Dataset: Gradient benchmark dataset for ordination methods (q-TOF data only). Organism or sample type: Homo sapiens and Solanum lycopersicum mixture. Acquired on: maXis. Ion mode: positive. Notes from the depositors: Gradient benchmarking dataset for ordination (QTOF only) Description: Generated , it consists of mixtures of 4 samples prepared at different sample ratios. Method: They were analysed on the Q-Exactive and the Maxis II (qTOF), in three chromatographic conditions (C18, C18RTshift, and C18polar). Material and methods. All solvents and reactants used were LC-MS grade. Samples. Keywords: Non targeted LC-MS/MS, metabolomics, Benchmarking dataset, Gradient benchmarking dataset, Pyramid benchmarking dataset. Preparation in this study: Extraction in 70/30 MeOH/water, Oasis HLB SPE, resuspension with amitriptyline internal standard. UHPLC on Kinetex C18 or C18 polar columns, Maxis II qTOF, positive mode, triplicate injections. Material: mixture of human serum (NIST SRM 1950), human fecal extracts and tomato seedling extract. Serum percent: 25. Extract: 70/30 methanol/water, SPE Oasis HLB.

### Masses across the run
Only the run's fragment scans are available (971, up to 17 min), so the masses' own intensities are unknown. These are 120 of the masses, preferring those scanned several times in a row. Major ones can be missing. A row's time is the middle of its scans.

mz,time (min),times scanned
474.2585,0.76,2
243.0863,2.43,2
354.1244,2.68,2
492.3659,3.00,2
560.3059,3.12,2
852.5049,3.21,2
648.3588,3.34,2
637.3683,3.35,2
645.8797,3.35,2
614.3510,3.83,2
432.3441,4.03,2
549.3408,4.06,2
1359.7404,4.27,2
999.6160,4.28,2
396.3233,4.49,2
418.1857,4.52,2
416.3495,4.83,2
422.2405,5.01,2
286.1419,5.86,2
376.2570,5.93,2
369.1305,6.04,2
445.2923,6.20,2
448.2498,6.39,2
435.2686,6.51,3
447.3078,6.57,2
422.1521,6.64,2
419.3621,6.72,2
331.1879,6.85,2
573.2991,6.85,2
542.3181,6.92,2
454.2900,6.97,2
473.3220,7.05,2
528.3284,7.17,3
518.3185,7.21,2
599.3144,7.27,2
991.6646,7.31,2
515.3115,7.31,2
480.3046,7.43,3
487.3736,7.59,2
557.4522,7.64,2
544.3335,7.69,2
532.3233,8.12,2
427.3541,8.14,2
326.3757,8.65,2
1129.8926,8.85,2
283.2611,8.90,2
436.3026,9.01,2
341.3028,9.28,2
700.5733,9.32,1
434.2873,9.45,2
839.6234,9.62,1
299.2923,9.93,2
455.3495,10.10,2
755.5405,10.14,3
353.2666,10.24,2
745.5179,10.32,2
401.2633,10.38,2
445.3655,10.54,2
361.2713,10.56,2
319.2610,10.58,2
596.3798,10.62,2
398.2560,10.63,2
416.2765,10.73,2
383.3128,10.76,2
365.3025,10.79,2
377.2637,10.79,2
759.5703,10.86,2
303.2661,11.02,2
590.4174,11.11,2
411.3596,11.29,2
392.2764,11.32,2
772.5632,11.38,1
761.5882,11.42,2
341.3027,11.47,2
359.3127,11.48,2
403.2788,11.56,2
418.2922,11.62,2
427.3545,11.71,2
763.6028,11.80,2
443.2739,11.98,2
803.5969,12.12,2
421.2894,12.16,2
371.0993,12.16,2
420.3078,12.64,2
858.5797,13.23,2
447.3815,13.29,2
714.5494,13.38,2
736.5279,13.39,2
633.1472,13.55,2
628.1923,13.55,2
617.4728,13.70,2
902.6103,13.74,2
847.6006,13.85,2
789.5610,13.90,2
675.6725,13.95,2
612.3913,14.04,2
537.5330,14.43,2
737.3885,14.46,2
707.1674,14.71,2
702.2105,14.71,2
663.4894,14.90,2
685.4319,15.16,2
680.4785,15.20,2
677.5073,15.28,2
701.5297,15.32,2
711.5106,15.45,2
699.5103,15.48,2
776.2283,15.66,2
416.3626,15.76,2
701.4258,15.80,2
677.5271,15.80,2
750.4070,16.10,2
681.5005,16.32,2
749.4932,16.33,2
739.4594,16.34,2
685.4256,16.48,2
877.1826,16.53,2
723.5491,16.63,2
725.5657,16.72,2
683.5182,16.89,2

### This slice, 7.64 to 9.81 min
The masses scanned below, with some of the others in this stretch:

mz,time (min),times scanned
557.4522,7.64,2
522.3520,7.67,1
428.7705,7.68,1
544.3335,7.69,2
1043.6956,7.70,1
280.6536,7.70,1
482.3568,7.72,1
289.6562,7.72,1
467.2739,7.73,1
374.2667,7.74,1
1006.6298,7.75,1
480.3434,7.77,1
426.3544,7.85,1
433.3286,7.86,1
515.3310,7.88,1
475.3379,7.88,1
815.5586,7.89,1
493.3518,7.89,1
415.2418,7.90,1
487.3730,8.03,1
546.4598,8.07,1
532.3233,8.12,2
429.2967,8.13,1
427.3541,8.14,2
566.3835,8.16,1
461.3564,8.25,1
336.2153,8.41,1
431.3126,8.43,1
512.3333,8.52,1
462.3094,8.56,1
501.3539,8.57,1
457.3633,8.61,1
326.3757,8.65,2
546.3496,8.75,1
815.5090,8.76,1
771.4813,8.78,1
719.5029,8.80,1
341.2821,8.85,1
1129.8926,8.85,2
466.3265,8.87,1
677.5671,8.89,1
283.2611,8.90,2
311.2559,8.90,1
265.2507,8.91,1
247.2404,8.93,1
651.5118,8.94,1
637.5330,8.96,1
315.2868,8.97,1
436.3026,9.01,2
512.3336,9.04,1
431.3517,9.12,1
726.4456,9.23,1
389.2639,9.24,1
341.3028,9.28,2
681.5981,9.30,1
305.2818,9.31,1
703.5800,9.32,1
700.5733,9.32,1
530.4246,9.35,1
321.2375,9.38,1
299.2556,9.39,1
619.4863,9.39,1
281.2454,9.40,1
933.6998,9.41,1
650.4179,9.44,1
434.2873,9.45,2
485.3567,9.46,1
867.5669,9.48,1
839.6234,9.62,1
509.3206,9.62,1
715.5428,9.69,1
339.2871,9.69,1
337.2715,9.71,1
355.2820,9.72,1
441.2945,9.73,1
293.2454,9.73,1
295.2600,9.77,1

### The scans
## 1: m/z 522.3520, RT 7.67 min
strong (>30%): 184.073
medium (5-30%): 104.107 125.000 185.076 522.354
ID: Level 3: LPC 18:1 | C26H52NO7P | [M+H]+. Double-bond position and branching are not determined.
Peaks:
- m/z 522.354 C26H53NO7P+ precursor
- m/z 184.073 C5H15NO4P+
- m/z 125.000 C2H6O4P+
- m/z 104.107 C5H14NO+

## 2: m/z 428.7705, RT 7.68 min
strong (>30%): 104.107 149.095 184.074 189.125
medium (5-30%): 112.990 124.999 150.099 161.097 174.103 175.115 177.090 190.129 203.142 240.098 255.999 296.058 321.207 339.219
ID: Fragments with one fitting formula: 104.107 C5H14NO+.

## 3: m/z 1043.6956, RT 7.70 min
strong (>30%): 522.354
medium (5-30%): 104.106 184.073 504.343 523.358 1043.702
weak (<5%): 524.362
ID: Appears at about the same time as scan 1, and the two masses fit one molecule, C26H52NO7P, as [M+H]+ there and [2M+H]+ here. The ion is then C52H105N2O14P2+.

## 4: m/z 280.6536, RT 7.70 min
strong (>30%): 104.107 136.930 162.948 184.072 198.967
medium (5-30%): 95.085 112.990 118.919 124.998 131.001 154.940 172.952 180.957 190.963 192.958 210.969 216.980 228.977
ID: Likely inorganic or metal-containing ion. (p = 0.80)

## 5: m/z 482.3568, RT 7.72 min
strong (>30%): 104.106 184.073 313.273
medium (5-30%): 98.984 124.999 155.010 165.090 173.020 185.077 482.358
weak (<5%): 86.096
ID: A weak lead: PC O-16:0, C24H52NO6P, [M+H]+. (p = 0.65).
Peaks:
- m/z 482.358 C24H53NO6P+ precursor
- m/z 313.273 C19H37O3+
- m/z 184.073 C5H15NO4P+
- m/z 173.020 C3H10O6P+
- m/z 165.090 C10H13O2+
- m/z 155.010 C3H8O5P+
- m/z 124.999 C2H6O4P+
- m/z 104.106 C5H14NO+
- m/z 98.984 H4O4P+
- m/z 86.096 C5H12N+

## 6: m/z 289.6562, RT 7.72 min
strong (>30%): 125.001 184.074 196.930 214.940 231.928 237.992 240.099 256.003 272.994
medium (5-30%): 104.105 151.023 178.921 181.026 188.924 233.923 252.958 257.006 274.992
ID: No annotation.

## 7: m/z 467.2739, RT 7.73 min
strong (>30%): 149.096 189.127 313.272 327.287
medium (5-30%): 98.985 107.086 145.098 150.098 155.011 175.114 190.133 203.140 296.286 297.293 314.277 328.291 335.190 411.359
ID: A weak lead: LPG 16:0, C22H45O9P, [M+H-H2O]+. This ion alone may not settle the call. (p = 0.56).
Peaks:
- m/z 313.272 C19H37O3+
- m/z 189.127 C13H17O+
- m/z 149.096 C10H13O+
- m/z 107.086 C8H11+

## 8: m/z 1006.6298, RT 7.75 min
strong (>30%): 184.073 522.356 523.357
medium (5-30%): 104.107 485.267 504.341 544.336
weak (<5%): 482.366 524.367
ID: Best ion formula, uncertain: C48H98NO16P2+. This ion alone may not settle the call. Much of the strong signal is not assigned to this ion.

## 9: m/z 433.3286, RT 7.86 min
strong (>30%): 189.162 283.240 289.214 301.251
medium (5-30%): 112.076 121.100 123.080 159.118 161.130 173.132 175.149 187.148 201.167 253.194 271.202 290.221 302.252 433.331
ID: Best ion formula, uncertain: C27H45O4+. A better scan would help confirm this. (p = 0.84).
Peaks:
- m/z 433.331 C27H45O4+ precursor
- m/z 301.251 C21H33O+
- m/z 289.214 C19H29O2+
- m/z 283.240 C21H31+
- m/z 187.148 C14H19+
- m/z 173.132 C13H17+
- m/z 123.080 C8H11O+
- m/z 121.100 C9H13+
Ranked candidates for C27H44O4 [M+H]+:
- Gitogenin, CC1CCC2(OC1)OC1CC3C4CCC5CC(O)C(O)CC5(C)C4CCC3(C)C1C2C 0.33
- Chlorogenin, CC1CCC2(OC1)OC1CC3C4CC(O)C5CC(O)CCC5(C)C4CCC3(C)C1C2C 0.03
- 5beta-spirostan-1beta,3alpha-diol, CC1CCC2(OC1)OC1CC3C4CCC5CC(O)CC(O)C5(C)C4CCC3(C)C1C2C 0.03
- something else 0.61

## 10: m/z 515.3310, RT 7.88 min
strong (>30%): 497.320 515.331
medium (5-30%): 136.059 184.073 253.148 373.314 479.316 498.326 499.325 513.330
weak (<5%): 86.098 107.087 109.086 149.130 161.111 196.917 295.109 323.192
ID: Best ion formula, uncertain: C29H48NaO6+. (p = 0.78).
Peaks:
- m/z 515.331 C29H48NaO6+ precursor
- m/z 497.320 C29H46NaO5+

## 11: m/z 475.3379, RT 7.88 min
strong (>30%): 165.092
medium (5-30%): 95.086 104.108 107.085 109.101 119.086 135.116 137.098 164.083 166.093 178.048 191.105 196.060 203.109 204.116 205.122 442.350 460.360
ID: Best ion formula, uncertain: C29H47O5+. (p = 0.85).
Peaks:
- m/z 205.122 C13H17O2+
- m/z 165.092 C10H13O2+
- m/z 164.083 C10H12O2+•
- m/z 135.116 C10H15+
- m/z 109.101 C8H13+
- m/z 107.085 C8H11+
- m/z 95.086 C7H11+

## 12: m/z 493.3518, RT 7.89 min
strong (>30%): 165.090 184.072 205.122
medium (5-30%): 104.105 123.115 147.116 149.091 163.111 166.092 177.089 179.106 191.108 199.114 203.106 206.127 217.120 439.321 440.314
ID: Fragments with one fitting formula: 163.111 C11H15O+, 149.091 C5H13N2O3+, 147.116 C11H15+.

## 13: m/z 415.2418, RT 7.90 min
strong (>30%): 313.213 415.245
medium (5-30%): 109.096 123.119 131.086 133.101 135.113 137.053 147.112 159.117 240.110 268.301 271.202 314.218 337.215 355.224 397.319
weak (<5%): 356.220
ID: Best ion formula, uncertain: C23H36NaO5+. A better scan would help confirm this. (p = 0.81).
Peaks:
- m/z 415.245 C23H36NaO5+ precursor
- m/z 355.224 C21H32NaO3+
- m/z 337.215 C23H29O2+
- m/z 313.213 C19H30NaO2+
- m/z 271.202 C17H28NaO+
- m/z 159.117 C12H15+
- m/z 133.101 C10H13+
- m/z 131.086 C10H11+
Ranked candidates for C23H36O5 [M+Na]+:
- CC(=O)OC1CC(C)CCC=C(C=O)C(OC(C)=O)C1C(C)CCC=C(C)C (in silico) 0.07
- CC(=O)OC1(OC(C)=O)CC2C(CCC3CCCCC32C)C2CCC(O)C21C 0.03
- something else 0.90

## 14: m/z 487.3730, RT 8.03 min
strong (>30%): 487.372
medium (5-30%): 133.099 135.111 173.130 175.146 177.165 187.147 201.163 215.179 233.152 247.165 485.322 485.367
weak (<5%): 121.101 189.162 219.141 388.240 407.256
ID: Fragments with one fitting formula: 121.101 C9H13+.

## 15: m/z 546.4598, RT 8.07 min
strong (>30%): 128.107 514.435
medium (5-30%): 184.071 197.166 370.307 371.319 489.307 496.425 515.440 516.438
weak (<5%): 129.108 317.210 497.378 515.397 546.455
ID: Neutral losses: CH4O to 514.435. Fragments with one fitting formula: 128.107 C7H14NO+. Formula candidates: C33H60N3O3+, score 0.35.

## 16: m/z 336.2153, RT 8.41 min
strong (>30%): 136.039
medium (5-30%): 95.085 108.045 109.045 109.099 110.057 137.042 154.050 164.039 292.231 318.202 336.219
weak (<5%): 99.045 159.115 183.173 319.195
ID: [M+H]+ of C19H29NO4; a weak lead is 5-(dodecanoylamino)-2-hydroxybenzoic acid, CCCCCCCCCCCC(=O)Nc1ccc(O)c(C(=O)O)c1 or something close to it. A better scan would help confirm this. (p = 0.67).
Peaks:
- m/z 336.219 C19H30NO4+ precursor
- m/z 183.173 C12H23O+
- m/z 159.115 C12H15+
- m/z 154.050 C7H8NO3+
- m/z 136.039 C7H6NO2+
- m/z 108.045 C6H6NO+
- m/z 95.085 C7H11+

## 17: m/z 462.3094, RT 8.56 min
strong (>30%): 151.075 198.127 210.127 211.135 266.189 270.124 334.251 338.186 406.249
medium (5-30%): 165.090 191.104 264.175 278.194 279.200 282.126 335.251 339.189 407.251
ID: Level 3: C29H39N3O2 | [M+H]+ | echinulin or isomer | C=CC(C)(C)c1[nH]c2c(CC=C(C)C)cc(CC=C(C)C)cc2c1CC1NC(=O)C(C)NC1=O. Class: Carboxylic acids and derivatives.
Peaks:
- m/z 406.249 C25H32N3O2+
- m/z 338.186 C20H24N3O2+
- m/z 334.251 C24H32N+
- m/z 270.124 C15H16N3O2+
- m/z 266.189 C19H24N+
- m/z 211.135 C15H17N+•
- m/z 210.127 C15H16N+
- m/z 198.127 C14H16N+

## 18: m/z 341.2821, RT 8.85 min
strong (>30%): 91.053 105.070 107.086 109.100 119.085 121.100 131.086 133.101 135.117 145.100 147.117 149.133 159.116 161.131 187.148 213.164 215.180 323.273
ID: Ion formula C24H37O+; adduct and structure open. (p = 1.00). Likely class: Steroids and steroid derivatives.
Peaks:
- m/z 323.273 C24H35+
- m/z 215.180 C16H23+
- m/z 213.164 C16H21+
- m/z 187.148 C14H19+
- m/z 161.131 C12H17+
- m/z 159.116 C12H15+
- m/z 149.133 C11H17+
- m/z 147.117 C11H15+
- m/z 145.100 C11H13+
- m/z 135.117 C10H15+
- m/z 133.101 C10H13+
- m/z 131.086 C10H11+
- m/z 121.100 C9H13+
- m/z 119.085 C9H11+
- m/z 109.100 C8H13+
- m/z 107.086 C8H11+
- m/z 105.070 C8H9+
- m/z 91.053 C7H7+

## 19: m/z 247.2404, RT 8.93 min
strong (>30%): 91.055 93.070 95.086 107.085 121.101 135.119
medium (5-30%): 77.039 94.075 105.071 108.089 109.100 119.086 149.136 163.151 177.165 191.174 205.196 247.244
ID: Ion formula C18H31+; adduct and structure open. This ion alone may not settle the call. (p = 0.93).
Peaks:
- m/z 247.244 C18H31+ precursor
- m/z 121.101 C9H13+
- m/z 119.086 C9H11+
- m/z 107.085 C8H11+
- m/z 95.086 C7H11+
- m/z 93.070 C7H9+

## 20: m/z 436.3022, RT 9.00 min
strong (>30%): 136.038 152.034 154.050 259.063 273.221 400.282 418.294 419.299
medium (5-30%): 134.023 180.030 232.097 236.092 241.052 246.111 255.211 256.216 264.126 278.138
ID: Likely formula C25H41NO5 ([M+H]+, ion C25H42NO5+). (p = 0.98).
Peaks:
- m/z 418.294 C25H40NO4+
- m/z 400.282 C25H38NO3+
- m/z 278.138 C15H20NO4+
- m/z 273.221 C19H29O+
- m/z 255.211 C19H27+
- m/z 236.092 C12H14NO4+
- m/z 232.097 C13H14NO3+
- m/z 154.050 C7H8NO3+
- m/z 152.034 C7H6NO3+
- m/z 136.038 C7H6NO2+
- m/z 134.023 C7H4NO2+
Ranked candidates for C25H41NO5 [M+H]+:
- CCCCCCC(O)CCCCCCCCCCC(=O)Nc1ccc(O)c(C(=O)O)c1 (in silico) 0.21
- something else 0.79

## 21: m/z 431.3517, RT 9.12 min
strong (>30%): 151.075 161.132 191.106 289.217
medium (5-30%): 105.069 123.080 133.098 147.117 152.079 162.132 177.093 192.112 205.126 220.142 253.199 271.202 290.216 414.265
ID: Best ion formula, uncertain: C28H47O3+. A better scan would help confirm this. (p = 0.70).
Peaks:
- m/z 191.106 C12H15O2+
- m/z 161.132 C12H17+
- m/z 151.075 C9H11O2+
- m/z 147.117 C11H15+
- m/z 123.080 C8H11O+
- m/z 105.069 C8H9+

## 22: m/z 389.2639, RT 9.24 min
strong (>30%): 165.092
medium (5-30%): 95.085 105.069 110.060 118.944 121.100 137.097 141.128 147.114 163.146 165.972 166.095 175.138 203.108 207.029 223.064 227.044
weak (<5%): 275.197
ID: Fragments with one fitting formula: 110.060 C6H8NO+, 105.069 C8H9+, 95.085 C7H11+.

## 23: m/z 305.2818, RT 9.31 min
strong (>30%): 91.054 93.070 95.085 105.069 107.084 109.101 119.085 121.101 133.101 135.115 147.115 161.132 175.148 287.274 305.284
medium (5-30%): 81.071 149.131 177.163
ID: Ion formula C21H37O+; adduct and structure open. (p = 1.00).
Peaks:
- m/z 305.284 C21H37O+ precursor
- m/z 287.274 C21H35+
- m/z 177.163 C13H21+
- m/z 175.148 C13H19+
- m/z 161.132 C12H17+
- m/z 133.101 C10H13+
- m/z 121.101 C9H13+
- m/z 119.085 C9H11+
- m/z 109.101 C8H13+
- m/z 107.084 C8H11+
- m/z 105.069 C8H9+
- m/z 95.085 C7H11+
- m/z 93.070 C7H9+
- m/z 91.054 C7H7+

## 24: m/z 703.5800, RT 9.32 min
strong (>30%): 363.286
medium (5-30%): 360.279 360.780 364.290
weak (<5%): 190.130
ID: Ion formula C42H80NaO6+; adduct and structure open. This ion alone may not settle the call. (p = 0.96).
Peaks:
- m/z 363.286 C21H40NaO3+

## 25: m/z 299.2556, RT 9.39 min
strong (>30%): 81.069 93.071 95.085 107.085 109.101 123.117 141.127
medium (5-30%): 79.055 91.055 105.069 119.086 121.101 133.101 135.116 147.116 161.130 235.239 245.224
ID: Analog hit: 8-hydroxy-8-(3-octyloxiran-2-yl)octanoic acid | CCCCCCCCC1OC1C(O)CCCCCCC(=O)O | [M+H]+ | delta -15.9949 | -O. So [M+H]+ of C18H34O3. The link is tentative.
Peaks:
- m/z 147.116 C11H15+
- m/z 141.127 C9H17O+
- m/z 135.116 C10H15+
- m/z 133.101 C10H13+
- m/z 123.117 C9H15+
- m/z 121.101 C9H13+
- m/z 119.086 C9H11+
- m/z 109.101 C8H13+
- m/z 107.085 C8H11+
- m/z 105.069 C8H9+
- m/z 95.085 C7H11+
- m/z 81.069 C6H9+

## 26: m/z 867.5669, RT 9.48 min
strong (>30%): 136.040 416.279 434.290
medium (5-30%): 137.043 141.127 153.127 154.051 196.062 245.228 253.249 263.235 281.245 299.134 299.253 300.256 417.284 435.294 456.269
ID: Best ion formula, uncertain: C50H79N2O10+. (p = 0.88). Likely class: Benzene and substituted derivatives. This ion alone may not settle the call.
Peaks:
- m/z 456.269 C34H34N+
- m/z 434.290 C25H40NO5+
- m/z 416.279 C25H38NO4+
- m/z 300.256 C20H32N2+•
- m/z 299.134 C11H23O9+
- m/z 281.245 C18H33O2+
- m/z 153.127 C10H17O+
- m/z 141.127 C9H17O+
- m/z 136.040 C7H6NO2+

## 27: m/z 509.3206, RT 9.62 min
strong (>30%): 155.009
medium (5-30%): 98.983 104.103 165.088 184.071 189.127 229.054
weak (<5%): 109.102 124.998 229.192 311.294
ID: Best ion formula, uncertain: C25H50O8P+. (p = 0.58). Likely class: Glycerophospholipids.
Peaks:
- m/z 311.294 C20H39O2+
- m/z 189.127 C13H17O+
- m/z 155.009 C3H8O5P+
- m/z 98.983 H4O4P+

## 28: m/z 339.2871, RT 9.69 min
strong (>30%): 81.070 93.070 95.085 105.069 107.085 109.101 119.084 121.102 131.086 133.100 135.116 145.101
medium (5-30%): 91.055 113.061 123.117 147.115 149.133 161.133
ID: Ion formula C21H39O3+; adduct and structure open. (p = 1.00).
Peaks:
- m/z 161.133 C12H17+
- m/z 145.101 C11H13+
- m/z 135.116 C10H15+
- m/z 133.100 C10H13+
- m/z 123.117 C9H15+
- m/z 121.102 C9H13+
- m/z 109.101 C8H13+
- m/z 107.085 C8H11+
- m/z 105.069 C8H9+
- m/z 95.085 C7H11+
- m/z 93.070 C7H9+
- m/z 91.055 C7H7+
- m/z 81.070 C6H9+

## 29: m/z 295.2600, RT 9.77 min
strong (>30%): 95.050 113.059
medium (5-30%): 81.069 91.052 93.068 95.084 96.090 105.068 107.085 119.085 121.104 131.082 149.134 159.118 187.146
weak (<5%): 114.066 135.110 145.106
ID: Best ion formula, uncertain: C19H35O2+. A better scan would help confirm this. (p = 0.89).
Peaks:
- m/z 119.085 C9H11+
- m/z 113.059 C6H9O2+
- m/z 107.085 C8H11+
- m/z 95.084 C7H11+
- m/z 95.050 C6H7O+
- m/z 81.069 C6H9+
Ranked candidates for C19H34O2 [M+H]+:
- butan-2-yl (2E,4E)-3,7,11-trimethyldodeca-2,4-dienoate, CCC(C)OC(=O)C=C(C)C=CCC(C)CCCC(C)C 0.13
- tridecyl (2E,4E)-hexa-2,4-dienoate, CC=CC=CC(=O)OCCCCCCCCCCCCC 0.07
- 2-methylpropyl (2E,4E)-3,7,11-trimethyldodeca-2,4-dienoate, CC(C=CCC(C)CCCC(C)C)=CC(=O)OCC(C)C 0.06
- tridecan-7-yl hexa-2,4-dienoate, CC=CC=CC(=O)OC(CCCCCC)CCCCCC 0.05
- something else 0.69

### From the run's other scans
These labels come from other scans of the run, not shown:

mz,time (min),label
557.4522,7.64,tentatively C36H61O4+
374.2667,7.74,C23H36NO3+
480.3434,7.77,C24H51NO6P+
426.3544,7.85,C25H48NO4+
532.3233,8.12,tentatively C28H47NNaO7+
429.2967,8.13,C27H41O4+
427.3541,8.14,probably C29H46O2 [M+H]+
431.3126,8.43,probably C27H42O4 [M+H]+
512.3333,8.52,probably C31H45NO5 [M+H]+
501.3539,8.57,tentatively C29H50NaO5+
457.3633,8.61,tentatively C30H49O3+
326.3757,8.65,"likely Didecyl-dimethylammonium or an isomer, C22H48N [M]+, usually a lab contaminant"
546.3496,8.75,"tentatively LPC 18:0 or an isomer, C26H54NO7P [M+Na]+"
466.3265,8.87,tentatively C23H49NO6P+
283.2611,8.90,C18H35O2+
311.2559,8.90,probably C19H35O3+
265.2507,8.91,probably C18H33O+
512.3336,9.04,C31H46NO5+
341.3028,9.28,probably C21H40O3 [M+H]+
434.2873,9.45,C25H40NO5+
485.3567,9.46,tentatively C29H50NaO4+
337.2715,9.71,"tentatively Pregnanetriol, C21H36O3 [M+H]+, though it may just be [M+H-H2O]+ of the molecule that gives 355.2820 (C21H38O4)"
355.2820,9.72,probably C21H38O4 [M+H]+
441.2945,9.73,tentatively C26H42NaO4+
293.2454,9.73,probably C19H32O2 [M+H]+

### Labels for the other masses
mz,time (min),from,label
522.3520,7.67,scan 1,"LPC 18:1, C26H52NO7P [M+H]+"
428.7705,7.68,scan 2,unlabelled
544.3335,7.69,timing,probably [M+Na]+ of the molecule that gives 522.3520 (LPC 18:1)
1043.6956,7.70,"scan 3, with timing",probably [2M+H]+ of the molecule that gives 522.3520 (LPC 18:1)
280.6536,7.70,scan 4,probably an inorganic or metal-containing ion
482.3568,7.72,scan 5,"tentatively PC O-16:0, C24H52NO6P [M+H]+"
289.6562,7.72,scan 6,unlabelled
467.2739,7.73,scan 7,"tentatively LPG 16:0, C22H45O9P [M+H-H2O]+"
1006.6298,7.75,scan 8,tentatively C48H98NO16P2+ (the spectrum may be mixed)
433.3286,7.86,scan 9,tentatively C27H45O4+
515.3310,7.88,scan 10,tentatively C29H48NaO6+
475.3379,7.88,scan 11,tentatively C29H47O5+
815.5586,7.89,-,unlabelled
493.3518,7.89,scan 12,unlabelled
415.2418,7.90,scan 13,tentatively C23H36NaO5+
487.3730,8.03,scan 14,unlabelled
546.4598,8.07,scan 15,unlabelled
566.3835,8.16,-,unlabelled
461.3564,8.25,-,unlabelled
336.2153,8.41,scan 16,"tentatively 5-(dodecanoylamino)-2-hydroxybenzoic acid or an isomer, C19H29NO4 [M+H]+"
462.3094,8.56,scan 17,"tentatively echinulin or an isomer, C29H39N3O2 [M+H]+"
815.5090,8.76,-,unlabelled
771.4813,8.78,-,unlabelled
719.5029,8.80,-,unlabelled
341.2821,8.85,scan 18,C24H37O+
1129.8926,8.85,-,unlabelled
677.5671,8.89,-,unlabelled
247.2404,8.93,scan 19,probably C18H31+
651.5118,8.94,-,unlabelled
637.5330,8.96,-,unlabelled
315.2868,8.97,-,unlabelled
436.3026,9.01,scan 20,probably C25H41NO5 [M+H]+
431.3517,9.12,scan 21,tentatively C28H47O3+
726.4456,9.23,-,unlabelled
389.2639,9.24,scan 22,unlabelled
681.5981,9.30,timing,probably [2M+H]+ of the molecule that gives 341.3028 (C21H40O3)
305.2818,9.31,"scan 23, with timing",probably [M+H-2H2O]+ of the molecule that gives 341.3028 (C21H40O3)
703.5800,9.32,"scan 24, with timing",probably [2M+Na]+ of the molecule that gives 341.3028 (C21H40O3)
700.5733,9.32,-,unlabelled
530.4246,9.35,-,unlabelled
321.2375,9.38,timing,probably [M+Na]+ of the molecule that gives 299.2556 (C18H34O3)
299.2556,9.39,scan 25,probably C18H34O3 [M+H]+
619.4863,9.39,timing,probably [2M+Na]+ of the molecule that gives 299.2556 (C18H34O3)
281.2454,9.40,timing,probably [M+H-H2O]+ of the molecule that gives 299.2556 (C18H34O3)
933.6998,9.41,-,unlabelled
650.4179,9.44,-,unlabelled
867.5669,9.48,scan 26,tentatively C50H79N2O10+
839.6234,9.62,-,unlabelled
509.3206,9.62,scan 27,tentatively C25H50O8P+
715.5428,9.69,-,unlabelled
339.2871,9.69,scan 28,C21H39O3+
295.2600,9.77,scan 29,tentatively C19H35O2+

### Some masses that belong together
- At 7.67 min, 3 masses probably come from one molecule, LPC 18:1 (C26H52NO7P): 522.3520 [M+H]+, 544.3335 [M+Na]+ and 1043.6956 [2M+H]+.
- At 9.28 min, 4 masses probably come from one molecule, C21H40O3: 341.3028 [M+H]+, 305.2818 [M+H-2H2O]+, 681.5981 [2M+H]+ and 703.5800 [2M+Na]+.
- At 9.39 min, 4 masses probably come from one molecule, C18H34O3: 299.2556 [M+H]+, 321.2375 [M+Na]+, 281.2454 [M+H-H2O]+ and 619.4863 [2M+Na]+.